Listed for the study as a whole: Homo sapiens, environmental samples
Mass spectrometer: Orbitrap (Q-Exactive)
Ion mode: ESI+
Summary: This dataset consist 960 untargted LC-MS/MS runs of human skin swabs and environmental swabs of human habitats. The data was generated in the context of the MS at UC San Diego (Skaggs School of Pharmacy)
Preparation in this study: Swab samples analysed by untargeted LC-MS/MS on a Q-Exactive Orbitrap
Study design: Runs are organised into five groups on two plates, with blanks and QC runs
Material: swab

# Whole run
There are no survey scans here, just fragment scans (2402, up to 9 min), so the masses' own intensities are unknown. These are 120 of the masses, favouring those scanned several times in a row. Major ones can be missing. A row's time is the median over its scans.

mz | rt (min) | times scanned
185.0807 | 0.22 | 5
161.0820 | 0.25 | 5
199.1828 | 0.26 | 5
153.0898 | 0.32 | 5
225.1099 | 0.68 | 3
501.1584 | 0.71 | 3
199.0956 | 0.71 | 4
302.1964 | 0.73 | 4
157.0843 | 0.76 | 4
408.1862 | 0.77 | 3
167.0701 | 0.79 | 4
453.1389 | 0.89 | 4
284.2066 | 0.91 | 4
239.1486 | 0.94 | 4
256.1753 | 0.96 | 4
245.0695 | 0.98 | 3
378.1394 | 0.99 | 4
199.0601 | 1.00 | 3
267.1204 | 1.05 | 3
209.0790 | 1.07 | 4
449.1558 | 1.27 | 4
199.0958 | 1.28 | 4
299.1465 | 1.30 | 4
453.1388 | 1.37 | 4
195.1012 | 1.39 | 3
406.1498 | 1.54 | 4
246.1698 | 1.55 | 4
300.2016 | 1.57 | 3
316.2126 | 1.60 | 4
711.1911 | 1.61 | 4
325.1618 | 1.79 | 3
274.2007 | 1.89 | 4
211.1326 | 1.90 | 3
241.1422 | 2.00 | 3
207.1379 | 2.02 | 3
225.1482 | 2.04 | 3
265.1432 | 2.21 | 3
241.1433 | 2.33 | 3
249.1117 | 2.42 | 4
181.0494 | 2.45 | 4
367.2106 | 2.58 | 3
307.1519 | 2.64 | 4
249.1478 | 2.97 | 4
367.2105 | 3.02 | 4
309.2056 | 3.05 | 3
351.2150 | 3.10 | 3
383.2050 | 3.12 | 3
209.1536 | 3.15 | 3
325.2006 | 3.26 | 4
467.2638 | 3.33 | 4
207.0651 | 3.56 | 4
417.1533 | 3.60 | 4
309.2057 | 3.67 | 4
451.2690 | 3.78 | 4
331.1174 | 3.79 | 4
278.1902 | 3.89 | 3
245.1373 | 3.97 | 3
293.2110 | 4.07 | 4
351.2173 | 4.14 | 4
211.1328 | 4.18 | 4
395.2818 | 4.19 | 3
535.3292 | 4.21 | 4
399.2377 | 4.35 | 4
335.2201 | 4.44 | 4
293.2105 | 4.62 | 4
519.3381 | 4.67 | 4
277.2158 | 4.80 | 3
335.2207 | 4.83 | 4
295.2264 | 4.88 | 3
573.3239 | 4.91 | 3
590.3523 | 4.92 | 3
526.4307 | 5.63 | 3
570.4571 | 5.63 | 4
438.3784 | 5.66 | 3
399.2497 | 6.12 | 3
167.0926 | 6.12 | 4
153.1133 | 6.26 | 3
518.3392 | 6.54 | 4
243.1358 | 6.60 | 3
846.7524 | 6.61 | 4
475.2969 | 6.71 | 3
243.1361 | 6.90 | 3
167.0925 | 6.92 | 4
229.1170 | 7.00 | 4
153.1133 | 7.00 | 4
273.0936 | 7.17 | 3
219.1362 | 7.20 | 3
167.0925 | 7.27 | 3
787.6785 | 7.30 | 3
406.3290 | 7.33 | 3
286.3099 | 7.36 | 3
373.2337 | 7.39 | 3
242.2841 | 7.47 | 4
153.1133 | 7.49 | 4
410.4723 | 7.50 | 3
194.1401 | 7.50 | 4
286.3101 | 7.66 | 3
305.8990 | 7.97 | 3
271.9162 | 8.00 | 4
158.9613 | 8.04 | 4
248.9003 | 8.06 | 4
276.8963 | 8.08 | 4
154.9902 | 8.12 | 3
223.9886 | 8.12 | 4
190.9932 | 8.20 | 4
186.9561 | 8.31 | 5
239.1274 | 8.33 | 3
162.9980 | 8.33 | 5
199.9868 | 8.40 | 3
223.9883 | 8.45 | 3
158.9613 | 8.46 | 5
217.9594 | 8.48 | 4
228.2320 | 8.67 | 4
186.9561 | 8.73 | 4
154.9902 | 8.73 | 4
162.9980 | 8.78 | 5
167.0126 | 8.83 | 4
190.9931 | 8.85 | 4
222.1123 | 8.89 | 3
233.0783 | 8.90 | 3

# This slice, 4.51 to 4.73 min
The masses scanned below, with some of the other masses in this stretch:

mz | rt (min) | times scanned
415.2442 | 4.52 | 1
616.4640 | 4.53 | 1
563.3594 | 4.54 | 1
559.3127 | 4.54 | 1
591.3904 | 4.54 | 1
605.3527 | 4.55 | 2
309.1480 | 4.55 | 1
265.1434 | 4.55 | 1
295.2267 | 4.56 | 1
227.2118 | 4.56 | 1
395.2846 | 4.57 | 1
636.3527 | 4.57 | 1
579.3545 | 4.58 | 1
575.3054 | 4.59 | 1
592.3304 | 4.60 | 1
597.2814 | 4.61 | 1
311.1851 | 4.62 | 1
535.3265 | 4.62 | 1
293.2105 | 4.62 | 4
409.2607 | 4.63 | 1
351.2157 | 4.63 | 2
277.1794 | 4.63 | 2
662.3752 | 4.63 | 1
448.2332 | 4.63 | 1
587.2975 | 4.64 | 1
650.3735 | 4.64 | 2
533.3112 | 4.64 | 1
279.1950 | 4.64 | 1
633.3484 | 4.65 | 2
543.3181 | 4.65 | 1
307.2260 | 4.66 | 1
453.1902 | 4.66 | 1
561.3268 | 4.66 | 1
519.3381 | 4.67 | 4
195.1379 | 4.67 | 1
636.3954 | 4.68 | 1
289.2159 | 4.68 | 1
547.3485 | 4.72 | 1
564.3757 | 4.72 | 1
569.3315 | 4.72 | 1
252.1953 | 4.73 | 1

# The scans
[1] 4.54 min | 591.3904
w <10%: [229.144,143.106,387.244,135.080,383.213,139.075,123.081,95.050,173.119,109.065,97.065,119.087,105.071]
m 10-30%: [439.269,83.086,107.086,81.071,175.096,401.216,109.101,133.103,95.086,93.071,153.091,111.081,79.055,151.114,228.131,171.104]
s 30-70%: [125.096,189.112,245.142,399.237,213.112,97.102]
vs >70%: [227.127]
Tentative composition C34H55O8+.
Assigned peaks:
m/z 79.055 C6H7+
m/z 83.086 C6H11+
m/z 95.050 C6H7O+
m/z 95.086 C7H11+
m/z 97.065 C6H9O+
m/z 97.102 C7H13+
m/z 107.086 C8H11+
m/z 109.065 C7H9O+
m/z 109.101 C8H13+
m/z 111.081 C7H11O+
m/z 139.075 C8H11O2+
m/z 143.106 C8H15O2+
m/z 153.091 C9H13O2+
m/z 175.096 C8H15O4+
m/z 189.112 C9H17O4+
m/z 213.112 C11H17O4+
m/z 227.127 C12H19O4+
m/z 229.144 C12H21O4+
m/z 399.237 C21H35O7+
m/z 401.216 C20H33O8+
m/z 439.269 C24H39O7+

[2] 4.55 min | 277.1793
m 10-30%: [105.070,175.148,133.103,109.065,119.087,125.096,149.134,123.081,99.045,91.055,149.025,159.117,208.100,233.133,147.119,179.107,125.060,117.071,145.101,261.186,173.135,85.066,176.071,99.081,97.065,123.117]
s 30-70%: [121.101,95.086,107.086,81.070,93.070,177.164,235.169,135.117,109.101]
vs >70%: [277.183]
Precursor loses C2H2O to 235.169. Ranked ion formulas (unconfirmed): C17H25O3+, score 0.72. If C17H25O3+: fragment formulas: 235.169 C15H23O2+, 179.107 C11H15O2+, 177.164 C13H21+, 175.148 C13H19+, 159.117 C12H15+, 145.101 C11H13+, 135.117 C10H15+, 125.060 C7H9O2+, 123.117 C9H15+, 109.101 C8H13+, 109.065 C7H9O+, 107.086 C8H11+, 105.070 C8H9+, 99.081 C6H11O+, 99.045 C5H7O2+, 97.065 C6H9O+, 95.086 C7H11+, 93.070 C7H9+, 91.055 C7H7+, 81.070 C6H9+.

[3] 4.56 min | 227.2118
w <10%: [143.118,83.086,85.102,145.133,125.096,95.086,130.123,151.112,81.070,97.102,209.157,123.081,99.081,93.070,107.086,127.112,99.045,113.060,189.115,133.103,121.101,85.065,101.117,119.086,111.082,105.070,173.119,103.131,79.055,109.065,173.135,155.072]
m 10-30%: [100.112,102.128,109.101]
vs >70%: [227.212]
Ion C13H27N2O+, likely [M+H]+ of C13H26N2O; structure open.
Assigned peaks:
m/z 79.055 C6H7+
m/z 81.070 C6H9+
m/z 83.086 C6H11+
m/z 85.065 C5H9O+
m/z 85.102 C6H13+
m/z 93.070 C7H9+
m/z 95.086 C7H11+
m/z 97.102 C7H13+
m/z 99.081 C6H11O+
m/z 100.112 C6H14N+
m/z 102.128 C6H16N+
m/z 105.070 C8H9+
m/z 107.086 C8H11+
m/z 109.065 C7H9O+
m/z 109.101 C8H13+
m/z 119.086 C9H11+
m/z 127.112 C8H15O+
m/z 130.123 C7H16NO+ (loss of C6H11N)
m/z 143.118 C7H15N2O+ (loss of C6H12)
m/z 145.133 C7H17N2O+ (loss of C6H10)
m/z 227.212 C13H27N2O+ (precursor)

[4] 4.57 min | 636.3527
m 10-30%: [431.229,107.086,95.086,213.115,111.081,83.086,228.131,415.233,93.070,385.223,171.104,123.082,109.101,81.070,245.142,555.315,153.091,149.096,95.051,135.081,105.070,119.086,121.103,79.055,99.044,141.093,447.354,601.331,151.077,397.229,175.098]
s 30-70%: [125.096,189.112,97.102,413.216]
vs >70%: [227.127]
By mass alone: 119.086 C9H11+, 111.081 C7H11O+, 109.101 C8H13+, 107.086 C8H11+, 105.070 C8H9+, 99.044 C5H7O2+, 97.102 C7H13+, 95.086 C7H11+.

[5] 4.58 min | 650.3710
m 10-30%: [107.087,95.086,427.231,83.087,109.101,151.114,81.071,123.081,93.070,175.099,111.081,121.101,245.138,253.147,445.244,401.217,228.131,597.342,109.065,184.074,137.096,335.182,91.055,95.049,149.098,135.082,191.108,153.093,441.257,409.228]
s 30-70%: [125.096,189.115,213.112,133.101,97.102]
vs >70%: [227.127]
By mass alone: 137.096 C9H13O+, 111.081 C7H11O+, 109.101 C8H13+, 109.065 C7H9O+, 97.102 C7H13+, 95.086 C7H11+, 95.049 C6H7O+, 93.070 C7H9+, 91.055 C7H7+.

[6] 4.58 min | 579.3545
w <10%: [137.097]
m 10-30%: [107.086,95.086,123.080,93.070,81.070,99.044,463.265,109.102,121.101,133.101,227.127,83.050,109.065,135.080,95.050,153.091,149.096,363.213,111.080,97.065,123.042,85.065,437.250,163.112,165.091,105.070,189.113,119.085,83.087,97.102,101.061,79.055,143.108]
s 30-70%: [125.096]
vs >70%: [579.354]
Tentative composition C32H51O9+. A better scan would help confirm this.
Assigned peaks:
m/z 81.070 C6H9+
m/z 83.050 C5H7O+
m/z 85.065 C5H9O+
m/z 93.070 C7H9+
m/z 95.050 C6H7O+
m/z 95.086 C7H11+
m/z 97.065 C6H9O+
m/z 99.044 C5H7O2+
m/z 105.070 C8H9+
m/z 107.086 C8H11+
m/z 109.065 C7H9O+
m/z 109.102 C8H13+
m/z 111.080 C7H11O+
m/z 119.085 C9H11+
m/z 137.097 C9H13O+
m/z 153.091 C9H13O2+
m/z 163.112 C11H15O+
m/z 165.091 C10H13O2+
m/z 227.127 C12H19O4+
m/z 579.354 C32H51O9+ (precursor)

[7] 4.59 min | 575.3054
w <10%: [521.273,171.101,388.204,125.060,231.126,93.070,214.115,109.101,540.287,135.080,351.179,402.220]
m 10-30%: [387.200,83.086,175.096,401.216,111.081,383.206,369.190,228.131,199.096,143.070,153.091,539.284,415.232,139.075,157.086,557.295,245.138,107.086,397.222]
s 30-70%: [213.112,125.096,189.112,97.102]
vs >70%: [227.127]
Tentative composition C28H47O12+.
Assigned peaks:
m/z 83.086 C6H11+
m/z 93.070 C7H9+
m/z 97.102 C7H13+
m/z 107.086 C8H11+
m/z 109.101 C8H13+
m/z 111.081 C7H11O+
m/z 125.060 C7H9O2+
m/z 139.075 C8H11O2+
m/z 143.070 C7H11O3+
m/z 153.091 C9H13O2+
m/z 157.086 C8H13O3+
m/z 171.101 C9H15O3+
m/z 175.096 C8H15O4+
m/z 189.112 C9H17O4+
m/z 199.096 C10H15O4+
m/z 213.112 C11H17O4+
m/z 227.127 C12H19O4+
m/z 245.138 C12H21O5+
m/z 351.179 C19H27O6+
m/z 369.190 C19H29O7+
m/z 383.206 C20H31O7+
m/z 387.200 C19H31O8+
m/z 397.222 C21H33O7+
m/z 401.216 C20H33O8+
m/z 415.232 C21H35O8+
m/z 521.273 C28H41O9+ (loss of 3 H2O)
m/z 539.284 C28H43O10+ (loss of 2 H2O)
m/z 557.295 C28H45O11+ (loss of H2O)

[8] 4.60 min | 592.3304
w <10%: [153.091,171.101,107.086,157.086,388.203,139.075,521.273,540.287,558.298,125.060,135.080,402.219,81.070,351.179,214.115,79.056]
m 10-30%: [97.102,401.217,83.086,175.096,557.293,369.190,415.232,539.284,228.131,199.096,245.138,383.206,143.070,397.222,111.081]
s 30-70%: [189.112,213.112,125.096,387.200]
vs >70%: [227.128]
Tentative composition C28H50NO12+.
Assigned peaks:
m/z 81.070 C6H9+
m/z 83.086 C6H11+
m/z 97.102 C7H13+
m/z 107.086 C8H11+
m/z 111.081 C7H11O+
m/z 125.060 C7H9O2+
m/z 139.075 C8H11O2+
m/z 143.070 C7H11O3+
m/z 153.091 C9H13O2+
m/z 157.086 C8H13O3+
m/z 171.101 C9H15O3+
m/z 175.096 C8H15O4+
m/z 189.112 C9H17O4+
m/z 199.096 C10H15O4+
m/z 213.112 C11H17O4+
m/z 227.128 C12H19O4+
m/z 245.138 C12H21O5+
m/z 369.190 C19H29O7+
m/z 383.206 C20H31O7+
m/z 387.200 C19H31O8+
m/z 397.222 C21H33O7+
m/z 401.217 C20H33O8+
m/z 415.232 C21H35O8+
m/z 521.273 C28H41O9+
m/z 539.284 C28H43O10+ (loss of 2 H2O + NH3)

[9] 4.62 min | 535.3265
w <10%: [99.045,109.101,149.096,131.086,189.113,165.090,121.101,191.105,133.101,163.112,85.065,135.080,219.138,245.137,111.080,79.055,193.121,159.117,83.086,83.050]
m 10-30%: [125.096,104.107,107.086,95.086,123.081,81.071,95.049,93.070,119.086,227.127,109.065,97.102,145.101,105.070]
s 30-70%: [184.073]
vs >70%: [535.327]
By mass alone: 163.112 C11H15O+, 159.117 C12H15+, 145.101 C11H13+, 131.086 C10H11+, 119.086 C9H11+, 111.080 C7H11O+, 109.101 C8H13+, 109.065 C7H9O+, 107.086 C8H11+, 105.070 C8H9+, 104.107 C5H14NO+, 99.045 C5H7O2+, 97.102 C7H13+, 95.086 C7H11+, 95.049 C6H7O+, 93.070 C7H9+, 85.065 C5H9O+.

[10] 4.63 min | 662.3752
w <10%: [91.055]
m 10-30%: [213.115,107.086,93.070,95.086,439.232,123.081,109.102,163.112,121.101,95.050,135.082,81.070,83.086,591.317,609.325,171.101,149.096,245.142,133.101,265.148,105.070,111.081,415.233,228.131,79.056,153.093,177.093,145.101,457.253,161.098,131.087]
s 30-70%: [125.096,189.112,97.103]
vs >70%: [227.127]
Tentative composition C32H56NO13+. A better scan would help confirm this.
Assigned peaks:
m/z 81.070 C6H9+
m/z 83.086 C6H11+
m/z 91.055 C7H7+
m/z 93.070 C7H9+
m/z 95.050 C6H7O+
m/z 95.086 C7H11+
m/z 105.070 C8H9+
m/z 107.086 C8H11+
m/z 109.102 C8H13+
m/z 111.081 C7H11O+
m/z 145.101 C11H13+
m/z 163.112 C11H15O+
m/z 171.101 C9H15O3+
m/z 189.112 C9H17O4+
m/z 213.115 C14H15NO+•
m/z 227.127 C12H19O4+
m/z 415.233 C21H35O8+
m/z 439.232 C23H35O8+
m/z 591.317 C32H47O10+
m/z 609.325 C32H49O11+ (loss of 2 H2O + NH3)

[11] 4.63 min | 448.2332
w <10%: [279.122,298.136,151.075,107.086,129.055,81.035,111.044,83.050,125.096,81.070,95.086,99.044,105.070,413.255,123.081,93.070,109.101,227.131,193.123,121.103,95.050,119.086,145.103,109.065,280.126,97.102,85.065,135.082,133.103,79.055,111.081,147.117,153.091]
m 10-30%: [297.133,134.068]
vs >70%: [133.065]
Ion C24H34NO7+, likely [M+NH4]+ of C24H30O7; structure open. Likely class: Benzene and substituted derivatives.
Assigned peaks:
m/z 107.086 C8H11+
m/z 133.065 C9H9O+
m/z 151.075 C9H11O2+
m/z 279.122 C15H19O5+
m/z 297.133 C15H21O6+

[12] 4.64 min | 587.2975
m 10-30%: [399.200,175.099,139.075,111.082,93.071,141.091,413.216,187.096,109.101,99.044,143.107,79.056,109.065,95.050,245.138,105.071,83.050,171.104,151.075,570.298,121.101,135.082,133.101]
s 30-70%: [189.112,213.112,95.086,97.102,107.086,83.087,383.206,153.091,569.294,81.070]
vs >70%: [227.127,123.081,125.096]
By mass alone: 151.075 C9H11O2+, 143.107 C8H15O2+, 141.091 C8H13O2+, 109.101 C8H13+, 109.065 C7H9O+, 107.086 C8H11+, 99.044 C5H7O2+, 97.102 C7H13+, 95.086 C7H11+, 95.050 C6H7O+, 83.050 C5H7O+.

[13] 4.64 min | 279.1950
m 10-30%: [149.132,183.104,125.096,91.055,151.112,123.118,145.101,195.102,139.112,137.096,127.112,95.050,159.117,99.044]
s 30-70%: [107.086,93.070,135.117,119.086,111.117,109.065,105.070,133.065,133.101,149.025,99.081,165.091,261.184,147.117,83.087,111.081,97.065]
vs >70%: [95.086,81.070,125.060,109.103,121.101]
Precursor loses H2O to 261.184. By mass alone: 159.117 C12H15+, 151.112 C10H15O+, 149.132 C11H17+, 147.117 C11H15+, 145.101 C11H13+, 139.112 C9H15O+, 137.096 C9H13O+, 135.117 C10H15+, 127.112 C8H15O+, 125.060 C7H9O2+, 119.086 C9H11+, 111.117 C8H15+, 111.081 C7H11O+, 109.065 C7H9O+, 107.086 C8H11+, 105.070 C8H9+, 99.081 C6H11O+, 99.044 C5H7O2+, 97.065 C6H9O+, 95.086 C7H11+, 95.050 C6H7O+, 93.070 C7H9+, 91.055 C7H7+.

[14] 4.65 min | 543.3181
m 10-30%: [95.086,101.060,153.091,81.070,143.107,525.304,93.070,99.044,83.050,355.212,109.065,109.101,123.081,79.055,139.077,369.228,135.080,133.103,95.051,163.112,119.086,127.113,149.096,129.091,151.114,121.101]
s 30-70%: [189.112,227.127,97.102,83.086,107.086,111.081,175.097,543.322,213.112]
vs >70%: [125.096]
Tentative composition C28H47O10+.
Assigned peaks:
m/z 79.055 C6H7+
m/z 81.070 C6H9+
m/z 83.050 C5H7O+
m/z 83.086 C6H11+
m/z 93.070 C7H9+
m/z 95.086 C7H11+
m/z 97.102 C7H13+
m/z 99.044 C5H7O2+
m/z 101.060 C5H9O2+
m/z 107.086 C8H11+
m/z 109.065 C7H9O+
m/z 109.101 C8H13+
m/z 111.081 C7H11O+
m/z 119.086 C9H11+
m/z 129.091 C7H13O2+
m/z 143.107 C8H15O2+
m/z 153.091 C9H13O2+
m/z 163.112 C11H15O+
m/z 175.097 C8H15O4+
m/z 189.112 C9H17O4+
m/z 213.112 C11H17O4+
m/z 227.127 C12H19O4+
m/z 355.212 C19H31O6+
m/z 369.228 C20H33O6+
m/z 525.304 C28H45O9+ (loss of H2O)
m/z 543.322 C28H47O10+ (precursor)

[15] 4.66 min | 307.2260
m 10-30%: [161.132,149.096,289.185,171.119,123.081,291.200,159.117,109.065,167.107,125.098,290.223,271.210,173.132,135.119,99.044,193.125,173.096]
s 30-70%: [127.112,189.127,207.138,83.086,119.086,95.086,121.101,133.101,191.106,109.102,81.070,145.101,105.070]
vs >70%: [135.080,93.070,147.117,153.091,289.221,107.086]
Ion C19H31O3+, likely [M+H]+ of C19H30O3; structure open.
Assigned peaks:
m/z 81.070 C6H9+
m/z 83.086 C6H11+
m/z 93.070 C7H9+
m/z 95.086 C7H11+
m/z 99.044 C5H7O2+
m/z 105.070 C8H9+
m/z 107.086 C8H11+
m/z 109.065 C7H9O+
m/z 109.102 C8H13+
m/z 119.086 C9H11+
m/z 127.112 C8H15O+
m/z 145.101 C11H13+
m/z 147.117 C11H15+
m/z 153.091 C9H13O2+
m/z 159.117 C12H15+
m/z 161.132 C12H17+
m/z 167.107 C10H15O2+
m/z 173.132 C13H17+
m/z 189.127 C13H17O+
m/z 191.106 C12H15O2+
m/z 207.138 C13H19O2+

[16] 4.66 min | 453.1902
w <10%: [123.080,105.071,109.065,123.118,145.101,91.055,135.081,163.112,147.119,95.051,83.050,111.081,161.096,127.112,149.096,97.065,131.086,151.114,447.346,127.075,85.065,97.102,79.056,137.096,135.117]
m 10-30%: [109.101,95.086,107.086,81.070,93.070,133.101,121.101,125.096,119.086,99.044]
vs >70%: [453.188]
Elutes with scan 11, and the two masses fit one molecule, C24H30O7, as [M+NH4]+ there and [M+Na]+ here. Going by this scan only: By mass alone: 163.112 C11H15O+, 145.101 C11H13+, 137.096 C9H13O+, 135.117 C10H15+, 127.112 C8H15O+, 127.075 C7H11O2+, 119.086 C9H11+, 111.081 C7H11O+, 109.101 C8H13+, 109.065 C7H9O+, 107.086 C8H11+, 99.044 C5H7O2+, 97.102 C7H13+, 95.086 C7H11+, 93.070 C7H9+, 85.065 C5H9O+.

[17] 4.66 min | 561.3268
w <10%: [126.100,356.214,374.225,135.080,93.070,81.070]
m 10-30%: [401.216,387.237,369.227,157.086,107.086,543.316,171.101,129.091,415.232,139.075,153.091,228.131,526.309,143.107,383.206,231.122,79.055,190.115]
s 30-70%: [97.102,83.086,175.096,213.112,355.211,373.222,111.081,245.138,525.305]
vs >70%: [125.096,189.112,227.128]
Tentative composition C28H49O11+.
Assigned peaks:
m/z 79.055 C6H7+
m/z 81.070 C6H9+
m/z 83.086 C6H11+
m/z 93.070 C7H9+
m/z 97.102 C7H13+
m/z 107.086 C8H11+
m/z 111.081 C7H11O+
m/z 129.091 C7H13O2+
m/z 139.075 C8H11O2+
m/z 143.107 C8H15O2+
m/z 153.091 C9H13O2+
m/z 157.086 C8H13O3+
m/z 171.101 C9H15O3+
m/z 175.096 C8H15O4+
m/z 189.112 C9H17O4+
m/z 213.112 C11H17O4+
m/z 227.128 C12H19O4+
m/z 231.122 C11H19O5+
m/z 245.138 C12H21O5+
m/z 355.211 C19H31O6+
m/z 369.227 C20H33O6+
m/z 373.222 C19H33O7+
m/z 383.206 C20H31O7+
m/z 387.237 C20H35O7+
m/z 401.216 C20H33O8+
m/z 415.232 C21H35O8+
m/z 525.305 C28H45O9+ (loss of 2 H2O)
m/z 543.316 C28H47O10+ (loss of H2O)

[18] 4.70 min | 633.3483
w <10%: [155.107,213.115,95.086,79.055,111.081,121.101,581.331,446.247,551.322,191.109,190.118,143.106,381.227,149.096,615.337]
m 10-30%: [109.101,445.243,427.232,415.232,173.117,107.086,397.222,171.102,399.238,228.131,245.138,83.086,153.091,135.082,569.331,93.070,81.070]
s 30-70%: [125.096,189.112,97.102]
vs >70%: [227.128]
Tentative composition C31H53O13+. Another ion of the same compound would help confirm this.
Assigned peaks:
m/z 79.055 C6H7+
m/z 81.070 C6H9+
m/z 83.086 C6H11+
m/z 93.070 C7H9+
m/z 95.086 C7H11+
m/z 97.102 C7H13+
m/z 107.086 C8H11+
m/z 109.101 C8H13+
m/z 111.081 C7H11O+
m/z 143.106 C8H15O2+
m/z 153.091 C9H13O2+
m/z 155.107 C9H15O2+
m/z 171.102 C9H15O3+
m/z 173.117 C9H17O3+
m/z 189.112 C9H17O4+
m/z 227.128 C12H19O4+
m/z 245.138 C12H21O5+
m/z 381.227 C21H33O6+
m/z 397.222 C21H33O7+
m/z 399.238 C21H35O7+
m/z 415.232 C21H35O8+
m/z 427.232 C22H35O8+
m/z 445.243 C22H37O9+
m/z 551.322 C30H47O9+
m/z 569.331 C30H49O10+ (loss of CH2O2 + H2O)
m/z 615.337 C31H51O12+ (loss of H2O)

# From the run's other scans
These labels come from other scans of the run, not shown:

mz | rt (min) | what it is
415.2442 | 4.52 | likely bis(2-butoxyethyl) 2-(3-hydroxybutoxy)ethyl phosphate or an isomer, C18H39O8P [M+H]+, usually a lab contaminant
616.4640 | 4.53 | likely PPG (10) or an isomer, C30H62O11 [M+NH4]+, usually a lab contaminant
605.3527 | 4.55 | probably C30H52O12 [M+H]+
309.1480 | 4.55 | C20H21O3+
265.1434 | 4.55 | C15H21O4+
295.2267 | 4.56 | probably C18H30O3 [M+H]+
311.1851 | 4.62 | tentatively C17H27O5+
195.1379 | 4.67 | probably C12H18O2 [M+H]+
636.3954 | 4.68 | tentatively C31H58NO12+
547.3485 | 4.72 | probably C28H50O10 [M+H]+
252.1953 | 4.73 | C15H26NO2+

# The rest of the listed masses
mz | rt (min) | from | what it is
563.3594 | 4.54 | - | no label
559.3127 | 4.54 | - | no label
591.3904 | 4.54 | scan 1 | tentatively C34H55O8+
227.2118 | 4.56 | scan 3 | probably C13H26N2O [M+H]+
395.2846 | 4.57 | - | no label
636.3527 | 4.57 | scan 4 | no label
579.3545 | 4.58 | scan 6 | tentatively C32H51O9+
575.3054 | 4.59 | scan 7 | tentatively C28H47O12+
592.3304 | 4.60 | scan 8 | tentatively C28H50NO12+
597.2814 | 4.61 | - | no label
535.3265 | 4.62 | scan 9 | no label
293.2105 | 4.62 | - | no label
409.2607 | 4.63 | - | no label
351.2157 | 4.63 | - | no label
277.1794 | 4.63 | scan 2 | no label
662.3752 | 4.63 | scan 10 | tentatively C32H56NO13+
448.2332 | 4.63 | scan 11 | probably C24H30O7 [M+NH4]+
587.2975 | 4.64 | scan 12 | no label
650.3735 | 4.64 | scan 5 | no label
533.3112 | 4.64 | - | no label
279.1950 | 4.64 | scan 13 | no label
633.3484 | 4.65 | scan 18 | tentatively C31H53O13+
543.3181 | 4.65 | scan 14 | tentatively C28H47O10+
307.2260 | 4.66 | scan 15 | probably C19H30O3 [M+H]+
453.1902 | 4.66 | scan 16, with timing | probably [M+Na]+ of the molecule that gives 448.2332 (C24H30O7)
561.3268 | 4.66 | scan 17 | tentatively C28H49O11+
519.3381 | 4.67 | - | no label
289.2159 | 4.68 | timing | probably [M+H-H2O]+ of the molecule that gives 307.2260 (C19H30O3)
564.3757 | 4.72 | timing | probably [M+NH4]+ of the molecule that gives 547.3485 (C28H50O10)
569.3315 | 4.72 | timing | probably [M+Na]+ of the molecule that gives 547.3485 (C28H50O10)

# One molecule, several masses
- At 4.63 min, 2 masses probably come from one molecule, C24H30O7: 448.2332 [M+NH4]+ and 453.1902 [M+Na]+.
- At 4.66 min, 2 masses probably come from one molecule, C19H30O3: 307.2260 [M+H]+ and 289.2159 [M+H-H2O]+.
- At 4.72 min, 3 masses probably come from one molecule, C28H50O10: 547.3485 [M+H]+, 569.3315 [M+Na]+ and 564.3757 [M+NH4]+.